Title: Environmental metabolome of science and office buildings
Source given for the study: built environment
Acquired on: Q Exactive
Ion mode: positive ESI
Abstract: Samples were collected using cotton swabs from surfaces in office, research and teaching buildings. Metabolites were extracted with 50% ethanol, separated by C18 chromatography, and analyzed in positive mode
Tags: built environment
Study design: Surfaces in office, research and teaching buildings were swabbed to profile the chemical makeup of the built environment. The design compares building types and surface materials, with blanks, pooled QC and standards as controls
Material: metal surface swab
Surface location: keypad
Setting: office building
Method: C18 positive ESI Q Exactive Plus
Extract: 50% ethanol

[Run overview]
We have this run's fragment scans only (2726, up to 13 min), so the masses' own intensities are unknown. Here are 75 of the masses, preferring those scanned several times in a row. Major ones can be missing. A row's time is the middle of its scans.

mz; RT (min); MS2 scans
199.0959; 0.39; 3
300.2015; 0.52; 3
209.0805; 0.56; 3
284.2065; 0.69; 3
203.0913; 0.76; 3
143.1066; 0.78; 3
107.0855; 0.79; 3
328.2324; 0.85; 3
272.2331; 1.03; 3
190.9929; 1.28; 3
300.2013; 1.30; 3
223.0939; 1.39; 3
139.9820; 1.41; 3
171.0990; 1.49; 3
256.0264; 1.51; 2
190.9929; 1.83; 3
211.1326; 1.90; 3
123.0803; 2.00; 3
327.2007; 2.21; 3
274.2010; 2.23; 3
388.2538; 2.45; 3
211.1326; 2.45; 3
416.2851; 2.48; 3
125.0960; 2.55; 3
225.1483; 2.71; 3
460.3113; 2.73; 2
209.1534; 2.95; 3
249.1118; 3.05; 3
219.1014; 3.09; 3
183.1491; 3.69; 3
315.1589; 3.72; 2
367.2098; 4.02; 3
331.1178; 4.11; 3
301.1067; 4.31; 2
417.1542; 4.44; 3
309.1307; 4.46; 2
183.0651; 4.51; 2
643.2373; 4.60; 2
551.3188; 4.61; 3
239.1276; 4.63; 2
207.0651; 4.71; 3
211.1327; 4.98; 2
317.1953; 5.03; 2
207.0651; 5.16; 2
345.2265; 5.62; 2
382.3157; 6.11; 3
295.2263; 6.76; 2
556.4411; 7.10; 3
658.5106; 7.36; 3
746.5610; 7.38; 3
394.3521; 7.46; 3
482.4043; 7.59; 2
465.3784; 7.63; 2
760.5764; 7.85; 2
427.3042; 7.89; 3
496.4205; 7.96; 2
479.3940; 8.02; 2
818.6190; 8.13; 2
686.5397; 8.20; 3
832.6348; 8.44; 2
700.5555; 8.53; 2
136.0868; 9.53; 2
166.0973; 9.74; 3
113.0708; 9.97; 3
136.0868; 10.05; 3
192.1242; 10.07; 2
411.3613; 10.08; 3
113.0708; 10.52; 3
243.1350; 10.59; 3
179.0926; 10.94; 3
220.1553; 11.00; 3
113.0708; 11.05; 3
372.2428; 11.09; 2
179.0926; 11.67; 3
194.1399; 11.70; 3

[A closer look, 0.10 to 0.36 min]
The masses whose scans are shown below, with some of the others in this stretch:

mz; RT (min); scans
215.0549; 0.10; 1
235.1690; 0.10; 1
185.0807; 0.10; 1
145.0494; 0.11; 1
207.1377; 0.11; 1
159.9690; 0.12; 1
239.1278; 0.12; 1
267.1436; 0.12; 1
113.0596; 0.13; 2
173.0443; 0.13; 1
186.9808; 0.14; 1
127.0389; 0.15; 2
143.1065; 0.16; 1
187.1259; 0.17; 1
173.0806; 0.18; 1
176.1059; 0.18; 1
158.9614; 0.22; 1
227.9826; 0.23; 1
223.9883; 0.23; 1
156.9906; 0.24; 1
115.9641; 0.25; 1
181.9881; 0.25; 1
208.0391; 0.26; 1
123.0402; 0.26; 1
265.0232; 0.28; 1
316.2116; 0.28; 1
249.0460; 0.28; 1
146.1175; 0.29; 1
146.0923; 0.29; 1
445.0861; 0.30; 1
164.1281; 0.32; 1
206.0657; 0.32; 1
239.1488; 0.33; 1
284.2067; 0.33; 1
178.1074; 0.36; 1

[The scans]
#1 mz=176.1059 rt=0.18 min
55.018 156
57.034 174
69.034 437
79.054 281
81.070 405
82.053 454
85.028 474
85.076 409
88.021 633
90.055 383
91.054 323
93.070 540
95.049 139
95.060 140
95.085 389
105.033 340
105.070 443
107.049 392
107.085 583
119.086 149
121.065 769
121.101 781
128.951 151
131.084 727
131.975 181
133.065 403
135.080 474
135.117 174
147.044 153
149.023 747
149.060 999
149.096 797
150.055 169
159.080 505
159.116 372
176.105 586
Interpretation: Mass differences fit NH3 to 159.080, HCN to 149.096, CH3NO to 131.084. Small ions: 149.096 C10H13O+, 135.080 C9H11O+, 121.101 C9H13+, 121.065 C8H9O+, 119.086 C9H11+, 107.085 C8H11+, 107.049 C7H7O+, 105.070 C8H9+, 95.085 C7H11+, 95.049 C6H7O+, 93.070 C7H9+, 91.054 C7H7+, 81.070 C6H9+, 79.054 C6H7+, 69.034 C4H5O+, 57.034 C3H5O+, 55.018 C3H3O+. Possible markers: 91.054 (benzyl or tropylium). No formula scored well. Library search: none.

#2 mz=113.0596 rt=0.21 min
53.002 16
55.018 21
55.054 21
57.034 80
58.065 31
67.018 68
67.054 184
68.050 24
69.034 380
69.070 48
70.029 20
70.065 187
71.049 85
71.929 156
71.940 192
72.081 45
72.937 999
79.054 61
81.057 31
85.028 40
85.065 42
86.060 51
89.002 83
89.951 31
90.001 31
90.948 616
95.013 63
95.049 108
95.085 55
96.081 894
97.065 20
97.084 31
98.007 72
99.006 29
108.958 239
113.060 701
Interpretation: Mass differences fit H2O to 95.049, CH2O2 to 67.054. Small ions: 95.049 C6H7O+, 79.054 C6H7+, 71.049 C4H7O+, 69.034 C4H5O+, 67.054 C5H7+, 67.018 C4H3O+, 57.034 C3H5O+. No formula scored well. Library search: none.

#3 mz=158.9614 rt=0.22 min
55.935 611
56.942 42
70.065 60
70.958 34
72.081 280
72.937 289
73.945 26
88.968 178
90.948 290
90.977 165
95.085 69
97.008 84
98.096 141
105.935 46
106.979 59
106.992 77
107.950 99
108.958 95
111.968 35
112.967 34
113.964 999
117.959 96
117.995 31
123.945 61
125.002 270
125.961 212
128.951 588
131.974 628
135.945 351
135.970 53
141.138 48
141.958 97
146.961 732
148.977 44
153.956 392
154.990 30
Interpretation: Reads as salt cluster ion.

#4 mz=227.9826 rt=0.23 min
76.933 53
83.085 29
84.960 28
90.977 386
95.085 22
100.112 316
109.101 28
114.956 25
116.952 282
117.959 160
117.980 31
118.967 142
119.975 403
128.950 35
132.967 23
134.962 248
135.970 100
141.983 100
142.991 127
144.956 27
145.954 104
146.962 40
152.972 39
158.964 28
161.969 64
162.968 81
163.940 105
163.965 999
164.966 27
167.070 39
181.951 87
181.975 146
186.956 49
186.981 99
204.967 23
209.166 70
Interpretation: Reads as inorganic or metal-containing ion.

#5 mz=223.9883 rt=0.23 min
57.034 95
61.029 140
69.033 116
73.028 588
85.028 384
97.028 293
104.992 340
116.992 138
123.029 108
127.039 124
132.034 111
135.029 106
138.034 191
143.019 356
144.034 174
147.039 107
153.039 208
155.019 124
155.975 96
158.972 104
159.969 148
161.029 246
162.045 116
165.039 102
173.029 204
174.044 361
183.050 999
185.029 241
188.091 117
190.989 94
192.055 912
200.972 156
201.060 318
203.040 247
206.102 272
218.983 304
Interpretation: Reads as inorganic or metal-containing ion. A better scan would help confirm this.

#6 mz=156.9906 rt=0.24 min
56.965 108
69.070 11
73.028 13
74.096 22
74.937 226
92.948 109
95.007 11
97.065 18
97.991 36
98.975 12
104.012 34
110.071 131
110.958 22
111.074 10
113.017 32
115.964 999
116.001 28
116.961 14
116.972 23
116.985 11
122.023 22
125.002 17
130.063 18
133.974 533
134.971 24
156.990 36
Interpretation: Reads as inorganic or metal-containing ion.

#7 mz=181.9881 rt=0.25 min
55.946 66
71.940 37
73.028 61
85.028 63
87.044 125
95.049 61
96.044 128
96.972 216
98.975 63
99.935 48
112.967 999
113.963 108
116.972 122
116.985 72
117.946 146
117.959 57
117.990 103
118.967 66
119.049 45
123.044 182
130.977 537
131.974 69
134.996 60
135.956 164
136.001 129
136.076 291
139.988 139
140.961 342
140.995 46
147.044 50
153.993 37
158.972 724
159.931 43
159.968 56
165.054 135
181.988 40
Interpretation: Reads as inorganic or metal-containing ion. A better scan would help confirm this.

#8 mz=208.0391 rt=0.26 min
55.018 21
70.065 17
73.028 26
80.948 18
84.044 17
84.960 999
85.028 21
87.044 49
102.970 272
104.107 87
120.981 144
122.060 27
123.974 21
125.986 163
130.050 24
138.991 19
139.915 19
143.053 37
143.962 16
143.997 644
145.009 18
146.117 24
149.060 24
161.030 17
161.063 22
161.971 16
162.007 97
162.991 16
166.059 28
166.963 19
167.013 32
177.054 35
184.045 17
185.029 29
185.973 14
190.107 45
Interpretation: Reads as calcium adduct ion (CaC7H10N3O2+).

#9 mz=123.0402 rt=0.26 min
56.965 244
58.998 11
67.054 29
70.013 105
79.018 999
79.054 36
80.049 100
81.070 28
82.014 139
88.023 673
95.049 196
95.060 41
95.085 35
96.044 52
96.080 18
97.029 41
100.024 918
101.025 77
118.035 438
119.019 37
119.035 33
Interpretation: Reads as magnesium adduct ion (MgC4H7N2O+). A better scan would help confirm this.

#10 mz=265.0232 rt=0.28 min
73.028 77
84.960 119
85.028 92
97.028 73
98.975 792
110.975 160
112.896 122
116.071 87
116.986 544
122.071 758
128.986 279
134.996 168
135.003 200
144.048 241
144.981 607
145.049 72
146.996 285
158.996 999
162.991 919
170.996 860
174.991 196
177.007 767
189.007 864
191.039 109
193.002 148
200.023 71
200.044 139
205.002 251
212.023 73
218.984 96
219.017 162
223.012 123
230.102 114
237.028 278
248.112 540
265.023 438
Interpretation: Reads as calcium adduct ion (CaC7H13O8+).

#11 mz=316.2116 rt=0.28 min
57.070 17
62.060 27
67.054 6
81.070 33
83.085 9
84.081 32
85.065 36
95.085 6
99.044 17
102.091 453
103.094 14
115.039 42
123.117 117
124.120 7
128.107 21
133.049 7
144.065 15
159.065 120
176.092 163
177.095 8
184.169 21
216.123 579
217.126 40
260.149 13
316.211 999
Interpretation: Tentatively COC(=O)CCC(=O)OCCN1C(C)(C)CC(O)CC1(C)C (C16H29NO5, [M+H]+).
Possible structures for C16H29NO5 [M+H]+ (probability): COC(=O)CCC(=O)OCCN1C(C)(C)CC(O)CC1(C)C, p=0.64; C=C(CC(=O)OC)OOCCN1C(C)(C)CC(O)CC1(C)C, p=0.06; COC(=O)CCC(=O)OCCN1C(C)(C)CCC(O)C1(C)C, p=0.03; not listed, p=0.27
Peak formulas, by exact mass: 62.060 C2H8NO+; 81.070 C6H9+; 84.081 C5H10N+; 85.065 C5H9O+; 102.091 C5H12NO+; 115.039 C5H7O3+; 123.117 C9H15+; 159.065 C7H11O4+; 176.092 C7H14NO4+; 216.123 C10H18NO4+; 316.211 C16H30NO5+ precursor

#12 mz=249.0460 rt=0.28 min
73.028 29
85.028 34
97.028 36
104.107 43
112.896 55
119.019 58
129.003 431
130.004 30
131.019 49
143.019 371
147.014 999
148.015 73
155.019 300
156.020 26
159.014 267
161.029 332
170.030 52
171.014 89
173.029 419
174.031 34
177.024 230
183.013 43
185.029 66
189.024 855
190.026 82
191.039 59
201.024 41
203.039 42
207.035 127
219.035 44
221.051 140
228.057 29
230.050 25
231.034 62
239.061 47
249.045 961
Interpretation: Mass differences fit CO to 221.051, C2H2O to 207.035, C2H4O2 to 189.024. No formula scored well. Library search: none.

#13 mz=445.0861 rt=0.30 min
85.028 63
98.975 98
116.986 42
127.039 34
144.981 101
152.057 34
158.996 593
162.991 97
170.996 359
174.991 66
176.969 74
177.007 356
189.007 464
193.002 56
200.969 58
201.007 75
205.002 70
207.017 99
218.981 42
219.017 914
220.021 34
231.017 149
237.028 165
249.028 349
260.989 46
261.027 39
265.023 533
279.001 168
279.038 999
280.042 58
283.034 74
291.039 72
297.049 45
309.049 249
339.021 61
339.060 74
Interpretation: Mass differences fit C6H12O6 to 265.023. Small ions: 85.028 C4H5O2+. No formula scored well. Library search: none.

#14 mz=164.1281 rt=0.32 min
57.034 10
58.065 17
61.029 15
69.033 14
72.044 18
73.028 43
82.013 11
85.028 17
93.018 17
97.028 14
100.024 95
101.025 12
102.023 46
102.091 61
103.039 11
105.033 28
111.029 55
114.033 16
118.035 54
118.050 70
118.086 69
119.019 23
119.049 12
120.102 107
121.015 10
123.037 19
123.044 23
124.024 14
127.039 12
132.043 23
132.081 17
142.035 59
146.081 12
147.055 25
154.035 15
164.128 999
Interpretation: Tentatively tris(2-hydroxyethyl)-methylazanium, C[N+](CCO)(CCO)CCO (C7H18NO3, [M]+).

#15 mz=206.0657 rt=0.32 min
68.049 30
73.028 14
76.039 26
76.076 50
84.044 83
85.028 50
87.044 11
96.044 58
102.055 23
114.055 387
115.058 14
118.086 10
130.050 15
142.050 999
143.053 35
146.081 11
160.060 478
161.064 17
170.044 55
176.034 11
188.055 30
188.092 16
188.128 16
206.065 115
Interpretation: Tentatively 2-(carboxymethylamino)pentanedioic acid, O=C(O)CCC(NCC(=O)O)C(=O)O (C7H11NO6, [M+H]+). Likely class: Carboxylic acids and derivatives.
Possible structures for C7H11NO6 [M+H]+ (probability): 2-(carboxymethylamino)pentanedioic acid, O=C(O)CCC(NCC(=O)O)C(=O)O, p=0.56; not listed, p=0.44
Peak formulas, by exact mass: 76.076 C3H10NO+; 84.044 C4H6NO+; 85.028 C4H5O2+; 96.044 C5H6NO+; 114.055 C5H8NO2+ (loss of C2H4O4); 142.050 C6H8NO3+ (loss of CH2O2 + H2O); 160.060 C6H10NO4+ (loss of CH2O2); 170.044 C7H8NO4+ (loss of 2 H2O); 206.065 C7H12NO6+ precursor

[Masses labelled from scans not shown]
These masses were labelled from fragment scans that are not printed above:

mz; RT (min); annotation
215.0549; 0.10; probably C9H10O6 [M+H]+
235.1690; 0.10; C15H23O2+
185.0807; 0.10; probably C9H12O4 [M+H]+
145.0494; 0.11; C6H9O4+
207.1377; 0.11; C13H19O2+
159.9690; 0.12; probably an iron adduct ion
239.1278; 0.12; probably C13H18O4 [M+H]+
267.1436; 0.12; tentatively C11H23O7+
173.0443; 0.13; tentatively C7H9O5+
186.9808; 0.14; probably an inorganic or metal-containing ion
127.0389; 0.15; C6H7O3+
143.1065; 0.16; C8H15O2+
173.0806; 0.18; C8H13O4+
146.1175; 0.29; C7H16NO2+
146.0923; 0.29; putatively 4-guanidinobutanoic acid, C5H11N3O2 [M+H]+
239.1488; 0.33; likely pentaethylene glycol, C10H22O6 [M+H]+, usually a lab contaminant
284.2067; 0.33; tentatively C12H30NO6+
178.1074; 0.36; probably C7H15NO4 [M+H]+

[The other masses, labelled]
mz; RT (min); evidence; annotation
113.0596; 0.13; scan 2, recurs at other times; unassigned (perhaps background, or a peak's tail)
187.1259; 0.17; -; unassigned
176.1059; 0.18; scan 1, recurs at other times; unassigned (perhaps background, or a peak's tail)
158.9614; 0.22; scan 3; probably a salt cluster ion
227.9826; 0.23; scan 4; probably an inorganic or metal-containing ion
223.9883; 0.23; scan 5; probably an inorganic or metal-containing ion
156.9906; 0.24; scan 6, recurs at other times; probably an inorganic or metal-containing ion (perhaps background, or a peak's tail)
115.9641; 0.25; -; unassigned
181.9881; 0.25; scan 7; probably an inorganic or metal-containing ion
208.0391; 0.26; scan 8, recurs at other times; probably a calcium adduct ion (perhaps background, or a peak's tail)
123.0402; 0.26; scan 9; probably a magnesium adduct ion
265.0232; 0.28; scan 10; probably a calcium adduct ion
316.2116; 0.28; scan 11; tentatively COC(=O)CCC(=O)OCCN1C(C)(C)CC(O)CC1(C)C, C16H29NO5 [M+H]+, usually a lab contaminant
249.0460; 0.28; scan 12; unassigned
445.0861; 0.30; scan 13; unassigned
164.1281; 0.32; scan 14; tentatively tris(2-hydroxyethyl)-methylazanium, C7H18NO3 [M]+, usually a lab contaminant
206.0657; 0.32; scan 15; tentatively 2-(carboxymethylamino)pentanedioic acid, C7H11NO6 [M+H]+